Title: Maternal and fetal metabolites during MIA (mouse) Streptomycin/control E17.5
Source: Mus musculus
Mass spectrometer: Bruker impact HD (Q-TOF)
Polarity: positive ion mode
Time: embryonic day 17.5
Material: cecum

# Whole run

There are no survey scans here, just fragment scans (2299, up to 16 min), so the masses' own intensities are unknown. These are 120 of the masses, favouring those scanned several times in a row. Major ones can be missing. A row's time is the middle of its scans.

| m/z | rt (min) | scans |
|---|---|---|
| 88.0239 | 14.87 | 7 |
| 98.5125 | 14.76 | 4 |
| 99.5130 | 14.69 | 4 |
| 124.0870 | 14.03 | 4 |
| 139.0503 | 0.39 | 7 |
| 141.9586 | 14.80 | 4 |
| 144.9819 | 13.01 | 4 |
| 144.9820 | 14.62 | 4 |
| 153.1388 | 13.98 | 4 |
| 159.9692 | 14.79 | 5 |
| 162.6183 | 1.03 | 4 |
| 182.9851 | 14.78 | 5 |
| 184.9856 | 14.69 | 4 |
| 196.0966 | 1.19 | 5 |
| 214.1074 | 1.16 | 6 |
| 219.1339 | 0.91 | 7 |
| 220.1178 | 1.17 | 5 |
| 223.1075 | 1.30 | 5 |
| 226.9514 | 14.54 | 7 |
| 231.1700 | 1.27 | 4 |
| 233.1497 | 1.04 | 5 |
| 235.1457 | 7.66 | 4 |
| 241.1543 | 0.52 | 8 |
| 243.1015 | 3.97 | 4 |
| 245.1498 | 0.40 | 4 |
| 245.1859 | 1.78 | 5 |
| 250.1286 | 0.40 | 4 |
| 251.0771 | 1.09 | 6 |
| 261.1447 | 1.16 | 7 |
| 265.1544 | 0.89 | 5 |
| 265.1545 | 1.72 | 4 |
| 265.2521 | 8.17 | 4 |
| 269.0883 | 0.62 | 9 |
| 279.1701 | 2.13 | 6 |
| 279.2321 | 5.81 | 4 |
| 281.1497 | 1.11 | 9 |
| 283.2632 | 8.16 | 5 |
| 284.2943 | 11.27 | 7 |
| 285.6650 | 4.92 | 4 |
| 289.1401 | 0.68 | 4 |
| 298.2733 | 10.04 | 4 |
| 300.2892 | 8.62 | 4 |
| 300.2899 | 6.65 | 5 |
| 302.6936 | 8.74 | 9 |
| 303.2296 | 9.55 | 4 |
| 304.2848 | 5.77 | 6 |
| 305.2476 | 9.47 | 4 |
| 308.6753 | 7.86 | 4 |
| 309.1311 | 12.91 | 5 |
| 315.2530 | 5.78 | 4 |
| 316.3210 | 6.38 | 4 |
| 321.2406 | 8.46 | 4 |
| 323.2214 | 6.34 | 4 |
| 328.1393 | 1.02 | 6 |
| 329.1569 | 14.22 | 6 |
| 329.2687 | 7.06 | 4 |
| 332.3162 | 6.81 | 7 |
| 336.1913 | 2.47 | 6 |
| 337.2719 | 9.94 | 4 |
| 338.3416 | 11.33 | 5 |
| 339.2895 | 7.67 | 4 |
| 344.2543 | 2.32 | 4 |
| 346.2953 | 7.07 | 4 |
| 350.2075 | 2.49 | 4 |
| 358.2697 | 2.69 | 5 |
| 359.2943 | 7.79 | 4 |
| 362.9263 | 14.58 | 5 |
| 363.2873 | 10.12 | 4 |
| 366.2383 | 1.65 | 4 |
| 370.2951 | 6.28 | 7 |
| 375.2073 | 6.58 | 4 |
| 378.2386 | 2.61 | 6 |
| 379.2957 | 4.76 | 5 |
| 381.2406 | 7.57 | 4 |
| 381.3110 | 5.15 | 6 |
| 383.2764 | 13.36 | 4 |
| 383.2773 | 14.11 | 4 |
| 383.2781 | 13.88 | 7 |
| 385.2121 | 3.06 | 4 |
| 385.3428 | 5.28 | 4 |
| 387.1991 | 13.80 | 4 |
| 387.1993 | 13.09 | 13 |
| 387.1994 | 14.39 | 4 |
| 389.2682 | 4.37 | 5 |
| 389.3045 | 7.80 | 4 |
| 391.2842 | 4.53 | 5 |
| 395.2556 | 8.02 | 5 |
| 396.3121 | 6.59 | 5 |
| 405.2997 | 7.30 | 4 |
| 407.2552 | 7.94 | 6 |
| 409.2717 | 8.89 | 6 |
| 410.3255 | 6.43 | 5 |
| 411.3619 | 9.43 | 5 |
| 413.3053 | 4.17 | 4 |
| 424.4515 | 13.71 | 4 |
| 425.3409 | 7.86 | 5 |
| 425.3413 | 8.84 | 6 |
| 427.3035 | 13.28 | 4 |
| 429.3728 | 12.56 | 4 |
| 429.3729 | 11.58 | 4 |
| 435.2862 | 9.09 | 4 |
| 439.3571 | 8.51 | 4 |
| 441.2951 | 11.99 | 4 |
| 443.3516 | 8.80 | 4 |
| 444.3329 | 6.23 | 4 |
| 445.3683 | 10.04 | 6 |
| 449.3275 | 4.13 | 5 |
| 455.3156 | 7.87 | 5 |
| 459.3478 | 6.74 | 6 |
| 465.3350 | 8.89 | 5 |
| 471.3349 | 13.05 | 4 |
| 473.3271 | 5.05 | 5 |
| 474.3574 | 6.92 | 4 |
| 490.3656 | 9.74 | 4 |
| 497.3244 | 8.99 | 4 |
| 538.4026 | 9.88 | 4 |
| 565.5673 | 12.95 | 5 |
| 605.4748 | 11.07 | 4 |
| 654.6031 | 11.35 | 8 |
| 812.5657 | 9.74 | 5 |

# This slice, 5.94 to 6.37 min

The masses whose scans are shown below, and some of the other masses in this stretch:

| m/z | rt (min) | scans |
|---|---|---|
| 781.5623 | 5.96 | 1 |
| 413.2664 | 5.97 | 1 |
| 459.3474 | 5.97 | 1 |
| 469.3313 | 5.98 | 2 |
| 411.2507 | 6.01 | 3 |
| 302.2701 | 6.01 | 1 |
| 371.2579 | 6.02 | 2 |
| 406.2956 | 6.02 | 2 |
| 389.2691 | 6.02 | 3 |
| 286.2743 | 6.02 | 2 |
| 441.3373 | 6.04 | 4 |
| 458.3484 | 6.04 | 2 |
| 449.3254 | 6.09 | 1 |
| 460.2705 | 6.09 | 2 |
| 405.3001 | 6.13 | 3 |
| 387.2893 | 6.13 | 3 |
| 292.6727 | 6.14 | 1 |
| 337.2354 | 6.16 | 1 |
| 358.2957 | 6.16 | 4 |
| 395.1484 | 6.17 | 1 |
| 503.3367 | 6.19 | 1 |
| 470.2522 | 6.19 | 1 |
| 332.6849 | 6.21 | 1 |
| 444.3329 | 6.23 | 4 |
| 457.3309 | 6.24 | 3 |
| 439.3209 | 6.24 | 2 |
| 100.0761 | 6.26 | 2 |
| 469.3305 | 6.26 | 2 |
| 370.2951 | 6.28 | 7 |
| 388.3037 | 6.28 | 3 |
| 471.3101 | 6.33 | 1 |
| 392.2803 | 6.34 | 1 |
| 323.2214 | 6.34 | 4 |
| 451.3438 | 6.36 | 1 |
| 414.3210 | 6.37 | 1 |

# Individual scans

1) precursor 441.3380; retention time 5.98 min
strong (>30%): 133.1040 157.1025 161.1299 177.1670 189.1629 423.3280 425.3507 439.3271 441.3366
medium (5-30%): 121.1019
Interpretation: The ion is C29H45O3+.

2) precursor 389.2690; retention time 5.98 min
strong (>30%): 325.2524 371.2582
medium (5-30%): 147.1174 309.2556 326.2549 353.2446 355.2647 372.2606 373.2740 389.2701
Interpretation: The ion is C24H37O4+. Estimated probability 1.00. Likely class: Steroids and steroid derivatives.
Annotated peaks:
389.2701: C24H37O4+ (precursor)
371.2582: C24H35O3+ (H2O lost)
325.2524: C23H33O+ (CH2O2 + H2O lost)
309.2556: C23H33+ (CH4O4 lost)
147.1174: C11H15+

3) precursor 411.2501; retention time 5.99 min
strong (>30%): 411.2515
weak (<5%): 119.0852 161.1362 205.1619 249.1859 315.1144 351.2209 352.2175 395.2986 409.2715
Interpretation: The ion is C24H36NaO4+. Another ion of the same compound would help confirm this.

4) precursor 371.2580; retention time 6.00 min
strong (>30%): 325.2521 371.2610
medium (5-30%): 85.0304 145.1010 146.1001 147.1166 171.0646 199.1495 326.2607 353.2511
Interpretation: The ion is C24H35O3+. Possibly formed in the source. Estimated probability 0.99.
Annotated peaks:
371.2610: C24H35O3+ (precursor)
325.2521: C23H33O+ (CH2O2 lost)
199.1495: C15H19+
147.1166: C11H15+
145.1010: C11H13+

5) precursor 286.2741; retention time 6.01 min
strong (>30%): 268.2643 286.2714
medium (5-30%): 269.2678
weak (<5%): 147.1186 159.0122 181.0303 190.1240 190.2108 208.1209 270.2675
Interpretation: Neutral losses: H2O to 268.2643. Candidate ion formulas, none certain: C17H36NO2+ 0.47. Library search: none.

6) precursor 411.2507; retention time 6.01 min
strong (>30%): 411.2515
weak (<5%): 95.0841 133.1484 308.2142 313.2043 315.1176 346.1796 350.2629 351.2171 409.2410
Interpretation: The ion is C24H36NaO4+. Another ion of the same compound would help confirm this.

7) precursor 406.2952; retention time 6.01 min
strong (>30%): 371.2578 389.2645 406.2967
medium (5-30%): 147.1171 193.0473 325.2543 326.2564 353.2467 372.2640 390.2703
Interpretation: Likely formula C24H36O4 ([M+NH4]+, ion C24H40NO4+). Estimated probability 0.94. Likely class: Steroids and steroid derivatives.
Chance of each structure for C24H36O4 [M+NH4]+:
3,12-Diketocholanic acid, CC(CCC(=O)O)C1CCC2C3CCC4CC(=O)CCC4(C)C3CC(=O)C12C 0.40
3,7-Diketocholanic acid, CC(CCC(=O)O)C1CCC2C3C(=O)CC4CC(=O)CCC4(C)C3CCC12C 0.03
not listed 0.57
Annotated peaks:
406.2967: C24H40NO4+ (precursor)
371.2578: C24H35O3+ (H2O + NH3 lost)
353.2467: C24H33O2+ (2 H2O + NH3 lost)
325.2543: C23H33O+
147.1171: C11H15+

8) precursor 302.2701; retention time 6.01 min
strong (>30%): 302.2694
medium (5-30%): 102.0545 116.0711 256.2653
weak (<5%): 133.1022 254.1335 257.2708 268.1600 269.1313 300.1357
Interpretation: Tentative composition C17H36NO3+. Estimated probability 0.87.
Annotated peaks:
302.2694: C17H36NO3+ (precursor)
256.2653: C16H34NO+ (CH2O2 lost)
133.1022: C10H13+
116.0711: C5H10NO2+
102.0545: C4H8NO2+

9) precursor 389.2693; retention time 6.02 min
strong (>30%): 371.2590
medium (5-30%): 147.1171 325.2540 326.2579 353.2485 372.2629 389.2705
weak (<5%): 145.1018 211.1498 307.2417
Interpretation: Elutes with scan 7, and the two masses fit one molecule, C24H36O4, as [M+NH4]+ there and [M+H]+ here. The ion is then C24H37O4+.
Annotated peaks:
389.2705: C24H37O4+ (precursor)
371.2590: C24H35O3+ (H2O lost)
353.2485: C24H33O2+ (2 H2O lost)
325.2540: C23H33O+ (CH2O2 + H2O lost)
307.2417: C23H31+
211.1498: C16H19+
147.1171: C11H15+
145.1018: C11H13+

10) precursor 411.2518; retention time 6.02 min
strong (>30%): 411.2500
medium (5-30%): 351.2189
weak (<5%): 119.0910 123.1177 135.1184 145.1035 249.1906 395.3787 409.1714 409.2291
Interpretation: Appears at about the same time as scan 7, and the two masses fit one molecule, C24H36O4, as [M+NH4]+ there and [M+Na]+ here. That would make the ion C24H36NaO4+.

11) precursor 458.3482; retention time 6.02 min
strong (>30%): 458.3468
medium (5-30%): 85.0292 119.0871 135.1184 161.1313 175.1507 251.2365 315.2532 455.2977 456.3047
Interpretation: Tentative composition C25H48NO6+. This spectrum alone may not be enough to confirm it.

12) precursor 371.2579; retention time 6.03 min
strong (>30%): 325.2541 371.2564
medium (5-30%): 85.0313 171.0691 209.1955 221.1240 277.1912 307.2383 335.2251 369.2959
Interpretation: Comes out with scan 7, and the two masses fit one molecule, C24H36O4, as [M+NH4]+ there and [M+H-H2O]+ here. So this ion is probably C24H35O3+.

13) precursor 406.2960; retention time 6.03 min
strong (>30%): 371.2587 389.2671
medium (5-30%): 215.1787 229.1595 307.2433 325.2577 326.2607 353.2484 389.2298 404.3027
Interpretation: Likely formula C24H36O4 ([M+NH4]+, ion C24H40NO4+). Estimated probability 0.79.
Chance of each structure for C24H36O4 [M+NH4]+:
3,12-Diketocholanic acid, CC(CCC(=O)O)C1CCC2C3CCC4CC(=O)CCC4(C)C3CC(=O)C12C 0.24
not listed 0.76
Annotated peaks:
389.2671: C24H37O4+ (NH3 lost)
371.2587: C24H35O3+ (H2O + NH3 lost)
353.2484: C24H33O2+ (2 H2O + NH3 lost)
307.2433: C23H31+
229.1595: C16H21O+
215.1787: C16H23+

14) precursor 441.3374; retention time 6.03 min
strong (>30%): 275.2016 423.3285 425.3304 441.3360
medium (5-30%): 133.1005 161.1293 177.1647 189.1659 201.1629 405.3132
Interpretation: The ion is C29H45O3+.

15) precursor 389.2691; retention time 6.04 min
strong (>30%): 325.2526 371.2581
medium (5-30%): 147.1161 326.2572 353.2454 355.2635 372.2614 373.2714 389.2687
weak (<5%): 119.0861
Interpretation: Elutes with scan 7, and together they fit one molecule, C24H36O4, as [M+NH4]+ there and [M+H]+ here. The ion is then C24H37O4+.
Annotated peaks:
389.2687: C24H37O4+ (precursor)
371.2581: C24H35O3+ (H2O lost)
353.2454: C24H33O2+ (2 H2O lost)
325.2526: C23H33O+ (CH2O2 + H2O lost)
147.1161: C11H15+
119.0861: C9H11+

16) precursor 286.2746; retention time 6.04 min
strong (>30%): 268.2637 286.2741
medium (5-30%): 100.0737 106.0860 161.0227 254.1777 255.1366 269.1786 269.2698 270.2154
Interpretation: Likely formula C17H35NO2 ([M+H]+, ion C17H36NO2+). Estimated probability 0.83.
Annotated peaks:
286.2741: C17H36NO2+ (precursor)
268.2637: C17H34NO+ (H2O lost)
106.0860: C4H12NO2+

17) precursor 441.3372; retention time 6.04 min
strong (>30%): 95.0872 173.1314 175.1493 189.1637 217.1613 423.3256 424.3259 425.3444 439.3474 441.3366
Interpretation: The ion is C29H45O3+.

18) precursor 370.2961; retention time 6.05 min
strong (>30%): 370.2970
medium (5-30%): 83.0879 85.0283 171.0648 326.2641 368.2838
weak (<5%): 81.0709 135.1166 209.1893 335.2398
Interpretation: Tentative composition C21H40NO4+.

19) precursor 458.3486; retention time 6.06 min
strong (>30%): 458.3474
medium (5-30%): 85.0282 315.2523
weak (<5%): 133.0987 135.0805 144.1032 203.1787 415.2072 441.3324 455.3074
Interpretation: acylcarnitine; CAR 18:1;O2; C25H47NO6; [M+H]+. Only the carbons, unsaturation and extra oxygens of the chain are known.
Annotated peaks:
458.3474: C25H48NO6+ (precursor)
315.2523: C18H35O4+
203.1787: C15H23+
144.1032: C7H14NO2+
135.0805: C9H11O+
85.0282: C4H5O2+

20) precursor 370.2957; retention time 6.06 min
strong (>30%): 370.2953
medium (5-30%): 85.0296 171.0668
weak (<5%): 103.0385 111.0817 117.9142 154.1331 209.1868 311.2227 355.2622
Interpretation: Tentative composition C21H40NO4+.

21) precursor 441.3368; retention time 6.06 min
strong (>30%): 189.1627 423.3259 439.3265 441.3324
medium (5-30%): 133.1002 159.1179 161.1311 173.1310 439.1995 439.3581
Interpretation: The ion is C29H45O3+.

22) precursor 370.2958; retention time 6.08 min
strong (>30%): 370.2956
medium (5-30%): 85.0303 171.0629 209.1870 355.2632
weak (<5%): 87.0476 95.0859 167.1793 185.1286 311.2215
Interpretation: Tentative composition C21H40NO4+.

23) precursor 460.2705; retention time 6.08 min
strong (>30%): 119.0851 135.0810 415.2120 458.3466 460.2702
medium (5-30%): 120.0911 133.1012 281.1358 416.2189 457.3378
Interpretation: Neutral losses: C2H7N to 415.2120. Small ions: 133.1012 C10H13+. Formula: undetermined. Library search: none.

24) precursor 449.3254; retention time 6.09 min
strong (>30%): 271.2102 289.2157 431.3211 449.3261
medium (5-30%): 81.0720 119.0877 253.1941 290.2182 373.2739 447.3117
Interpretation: Tentative composition C27H45O5+.

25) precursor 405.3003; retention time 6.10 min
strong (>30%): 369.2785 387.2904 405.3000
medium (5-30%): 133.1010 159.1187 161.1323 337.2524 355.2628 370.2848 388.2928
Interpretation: Likely formula C25H40O4 ([M+H]+, ion C25H41O4+). Estimated probability 0.95. Likely class: Steroids and steroid derivatives.
Annotated peaks:
405.3000: C25H41O4+ (precursor)
387.2904: C25H39O3+ (H2O lost)
369.2785: C25H37O2+ (2 H2O lost)
355.2628: C24H35O2+
337.2524: C24H33O+
161.1323: C12H17+
133.1010: C10H13+

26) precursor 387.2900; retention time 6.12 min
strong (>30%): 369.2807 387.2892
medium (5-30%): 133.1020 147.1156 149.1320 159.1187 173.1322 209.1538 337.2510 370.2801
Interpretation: Appears at about the same time as scan 25, and the two masses fit one molecule, C25H40O4, as [M+H]+ there and [M+H-H2O]+ here. That would make the ion C25H39O3+.
Annotated peaks:
387.2892: C25H39O3+ (precursor)
369.2807: C25H37O2+ (H2O lost)
337.2510: C24H33O+
209.1538: C13H21O2+
173.1322: C13H17+
149.1320: C11H17+
147.1156: C11H15+
133.1020: C10H13+

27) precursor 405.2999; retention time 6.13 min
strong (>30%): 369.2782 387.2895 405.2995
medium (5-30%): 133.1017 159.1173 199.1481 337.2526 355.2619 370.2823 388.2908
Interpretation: Likely formula C25H40O4 ([M+H]+, ion C25H41O4+). Estimated probability 0.95. Likely class: Steroids and steroid derivatives.
Annotated peaks:
405.2995: C25H41O4+ (precursor)
387.2895: C25H39O3+ (H2O lost)
369.2782: C25H37O2+ (2 H2O lost)
355.2619: C24H35O2+
337.2526: C24H33O+
199.1481: C15H19+
159.1173: C12H15+
133.1017: C10H13+

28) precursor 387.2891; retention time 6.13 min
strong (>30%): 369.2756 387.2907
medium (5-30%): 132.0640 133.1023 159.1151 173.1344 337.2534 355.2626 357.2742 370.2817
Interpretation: Appears at about the same time as scan 25, and the two masses fit one molecule, C25H40O4, as [M+H]+ there and [M+H-H2O]+ here. That would make the ion C25H39O3+.

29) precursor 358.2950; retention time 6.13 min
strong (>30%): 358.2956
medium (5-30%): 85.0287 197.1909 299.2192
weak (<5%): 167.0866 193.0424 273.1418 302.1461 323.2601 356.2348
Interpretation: Tentative composition C20H40NO4+. Estimated probability 0.76. Likely class: Fatty Acyls.
Annotated peaks:
358.2956: C20H40NO4+ (precursor)
323.2601: C20H35O3+ (H2O + NH3 lost)
197.1909: C13H25O+
85.0287: C4H5O2+

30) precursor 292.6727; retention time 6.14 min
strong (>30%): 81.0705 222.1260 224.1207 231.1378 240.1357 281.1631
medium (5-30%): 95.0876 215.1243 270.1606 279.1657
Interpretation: Small ions: 81.0705 C6H9+. Formula: undetermined. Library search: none.

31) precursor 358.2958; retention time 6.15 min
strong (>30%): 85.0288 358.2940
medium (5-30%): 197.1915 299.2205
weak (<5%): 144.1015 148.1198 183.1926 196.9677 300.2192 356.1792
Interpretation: Fragments are those of a acylcarnitine. Mass fits CAR 13:0, C20H39NO4, as [M+H]+.
Annotated peaks:
358.2940: C20H40NO4+ (precursor)
299.2205: C17H31O4+ (C3H9N lost)
197.1915: C13H25O+
144.1015: C7H14NO2+
85.0288: C4H5O2+

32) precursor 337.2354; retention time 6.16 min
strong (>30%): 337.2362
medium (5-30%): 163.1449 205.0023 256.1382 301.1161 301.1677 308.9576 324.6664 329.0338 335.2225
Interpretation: The ion is C18H34NaO4+. Another ion of the same compound would help confirm this.

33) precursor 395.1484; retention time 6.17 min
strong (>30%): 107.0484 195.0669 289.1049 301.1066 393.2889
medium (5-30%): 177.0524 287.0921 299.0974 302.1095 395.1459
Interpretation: Tentative composition C23H23O6+. Estimated probability 0.58.
Chance of each structure for C23H22O6 [M+H]+:
COc1cc(O)c(Cc2ccccc2O)c(O)c1C(=O)CCc1ccc(O)cc1 0.15
not listed 0.85
Annotated peaks:
395.1459: C23H23O6+ (precursor)
301.1066: C17H17O5+ (C6H6O lost)
289.1049: C16H17O5+
287.0921: C16H15O5+
107.0484: C7H7O+

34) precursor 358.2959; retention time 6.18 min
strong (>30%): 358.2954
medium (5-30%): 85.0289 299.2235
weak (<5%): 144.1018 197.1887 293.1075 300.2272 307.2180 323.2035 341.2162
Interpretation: Fragments are those of a acylcarnitine. Mass fits CAR 13:0, C20H39NO4, as [M+H]+.
Annotated peaks:
358.2954: C20H40NO4+ (precursor)
299.2235: C17H31O4+ (C3H9N lost)
197.1887: C13H25O+
144.1018: C7H14NO2+
85.0289: C4H5O2+

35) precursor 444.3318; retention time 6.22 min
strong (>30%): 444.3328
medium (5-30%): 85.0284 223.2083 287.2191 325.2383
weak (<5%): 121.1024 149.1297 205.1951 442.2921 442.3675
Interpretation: Level 3: CAR 17:1;O2 | C24H45NO6 | [M+H]+.
Annotated peaks:
444.3328: C24H46NO6+ (precursor)
325.2383: C19H33O4+
205.1951: C15H25+
121.1024: C9H13+
85.0284: C4H5O2+

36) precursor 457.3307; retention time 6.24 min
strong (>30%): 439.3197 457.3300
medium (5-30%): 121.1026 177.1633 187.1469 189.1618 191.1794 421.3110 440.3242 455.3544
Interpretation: The ion is C29H45O4+. Estimated probability 1.00.
Annotated peaks:
457.3300: C29H45O4+ (precursor)
439.3197: C29H43O3+ (H2O lost)
421.3110: C29H41O2+ (2 H2O lost)
191.1794: C14H23+
187.1469: C14H19+
177.1633: C13H21+

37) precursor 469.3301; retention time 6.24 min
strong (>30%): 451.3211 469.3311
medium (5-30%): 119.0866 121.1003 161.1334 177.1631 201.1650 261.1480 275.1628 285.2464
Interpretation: Tentative composition C30H45O4+. Estimated probability 0.60.
Annotated peaks:
469.3311: C30H45O4+ (precursor)
451.3211: C30H43O3+ (H2O lost)
275.1628: C17H23O3+
261.1480: C16H21O3+
201.1650: C15H21+
177.1631: C13H21+
161.1334: C12H17+
121.1003: C9H13+
119.0866: C9H11+

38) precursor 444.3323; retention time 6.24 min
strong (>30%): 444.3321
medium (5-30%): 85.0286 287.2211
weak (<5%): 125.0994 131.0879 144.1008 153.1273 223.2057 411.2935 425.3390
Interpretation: Level 3: CAR 17:1;O2 | C24H45NO6 | [M+H]+.
Annotated peaks:
444.3321: C24H46NO6+ (precursor)
287.2211: C16H31O4+
223.2057: C15H27O+
153.1273: C10H17O+
144.1008: C7H14NO2+
85.0286: C4H5O2+

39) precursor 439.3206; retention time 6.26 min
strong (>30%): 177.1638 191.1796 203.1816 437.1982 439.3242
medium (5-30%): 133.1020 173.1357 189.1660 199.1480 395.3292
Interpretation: The ion is C29H43O3+.

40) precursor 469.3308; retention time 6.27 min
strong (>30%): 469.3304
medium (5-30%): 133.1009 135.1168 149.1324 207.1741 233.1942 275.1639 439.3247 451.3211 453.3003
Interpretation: The ion is C30H45O4+. Estimated probability 1.00.
Annotated peaks:
469.3304: C30H45O4+ (precursor)
453.3003: C29H41O4+ (CH4 lost)
451.3211: C30H43O3+ (H2O lost)
275.1639: C17H23O3+
207.1741: C14H23O+
149.1324: C11H17+
135.1168: C10H15+
133.1009: C10H13+

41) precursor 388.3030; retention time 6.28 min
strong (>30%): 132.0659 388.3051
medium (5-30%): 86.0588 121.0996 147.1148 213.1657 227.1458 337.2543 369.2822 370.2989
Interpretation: Tentative composition C21H42NO5+. Another ion of the same compound would help confirm this.

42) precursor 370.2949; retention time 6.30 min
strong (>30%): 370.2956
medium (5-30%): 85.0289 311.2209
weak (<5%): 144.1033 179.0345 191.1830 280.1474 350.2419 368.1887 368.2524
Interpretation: acylcarnitine; CAR 14:1; C21H39NO4; [M+H]+. Double-bond position and branching are not determined.
Annotated peaks:
370.2956: C21H40NO4+ (precursor)
311.2209: C18H31O4+ (C3H9N lost)
85.0289: C4H5O2+

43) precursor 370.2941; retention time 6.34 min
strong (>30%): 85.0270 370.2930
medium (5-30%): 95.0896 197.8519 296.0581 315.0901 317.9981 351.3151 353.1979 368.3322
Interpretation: Tentative composition C21H40NO4+. This scan alone may not settle the call.

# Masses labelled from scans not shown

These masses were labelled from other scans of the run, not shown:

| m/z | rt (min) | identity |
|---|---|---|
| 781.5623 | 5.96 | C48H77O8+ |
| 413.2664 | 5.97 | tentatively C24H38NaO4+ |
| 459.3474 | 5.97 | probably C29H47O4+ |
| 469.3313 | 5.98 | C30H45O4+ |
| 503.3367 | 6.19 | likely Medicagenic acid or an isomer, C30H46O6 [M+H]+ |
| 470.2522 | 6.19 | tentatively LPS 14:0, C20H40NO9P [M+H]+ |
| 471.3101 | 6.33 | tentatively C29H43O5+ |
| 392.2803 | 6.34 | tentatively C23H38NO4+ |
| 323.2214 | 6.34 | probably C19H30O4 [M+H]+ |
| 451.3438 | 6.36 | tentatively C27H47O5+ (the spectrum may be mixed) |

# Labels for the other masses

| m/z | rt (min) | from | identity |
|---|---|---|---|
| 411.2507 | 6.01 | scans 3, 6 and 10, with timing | probably [M+Na]+ of the molecule that gives 406.2956 (C24H36O4) |
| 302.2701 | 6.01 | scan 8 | tentatively C17H36NO3+ |
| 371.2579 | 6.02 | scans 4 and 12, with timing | probably [M+H-H2O]+ of the molecule that gives 406.2956 (C24H36O4) |
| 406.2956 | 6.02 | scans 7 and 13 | probably C24H36O4 [M+NH4]+ |
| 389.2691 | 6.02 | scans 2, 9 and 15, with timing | probably [M+H]+ of the molecule that gives 406.2956 (C24H36O4) |
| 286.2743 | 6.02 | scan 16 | probably C17H35NO2 [M+H]+ |
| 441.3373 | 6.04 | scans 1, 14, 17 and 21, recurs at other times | probably C29H45O3+ (perhaps background, or a peak's tail) |
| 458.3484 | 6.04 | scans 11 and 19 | CAR 18:1;O2, C25H47NO6 [M+H]+ |
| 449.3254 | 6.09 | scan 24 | tentatively C27H45O5+ |
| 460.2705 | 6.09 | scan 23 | unknown |
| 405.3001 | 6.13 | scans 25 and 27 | probably C25H40O4 [M+H]+ |
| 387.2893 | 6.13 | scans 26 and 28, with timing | probably [M+H-H2O]+ of the molecule that gives 405.3001 (C25H40O4) |
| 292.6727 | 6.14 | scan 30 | unknown |
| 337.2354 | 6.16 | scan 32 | probably C18H34NaO4+ |
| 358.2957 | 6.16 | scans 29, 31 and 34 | CAR 13:0, C20H39NO4 [M+H]+ |
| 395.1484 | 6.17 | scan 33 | tentatively C23H23O6+ |
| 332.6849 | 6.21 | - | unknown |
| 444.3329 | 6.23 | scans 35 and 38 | CAR 17:1;O2, C24H45NO6 [M+H]+ |
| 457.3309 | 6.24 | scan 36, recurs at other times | C29H45O4+ (perhaps background, or a peak's tail) |
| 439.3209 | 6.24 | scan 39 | probably C29H43O3+ |
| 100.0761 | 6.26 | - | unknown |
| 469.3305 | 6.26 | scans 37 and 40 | tentatively C30H45O4+ |
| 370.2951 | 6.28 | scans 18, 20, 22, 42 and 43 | CAR 14:1, C21H39NO4 [M+H]+ |
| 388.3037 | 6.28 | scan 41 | tentatively C21H42NO5+ |
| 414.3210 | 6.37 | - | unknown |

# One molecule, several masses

- At 6.02 min, 4 masses probably come from one molecule, C24H36O4: 406.2956 [M+NH4]+, 389.2691 [M+H]+, 411.2507 [M+Na]+ and 371.2579 [M+H-H2O]+.
- At 6.13 min, 2 masses probably come from one molecule, C25H40O4: 405.3001 [M+H]+ and 387.2893 [M+H-H2O]+.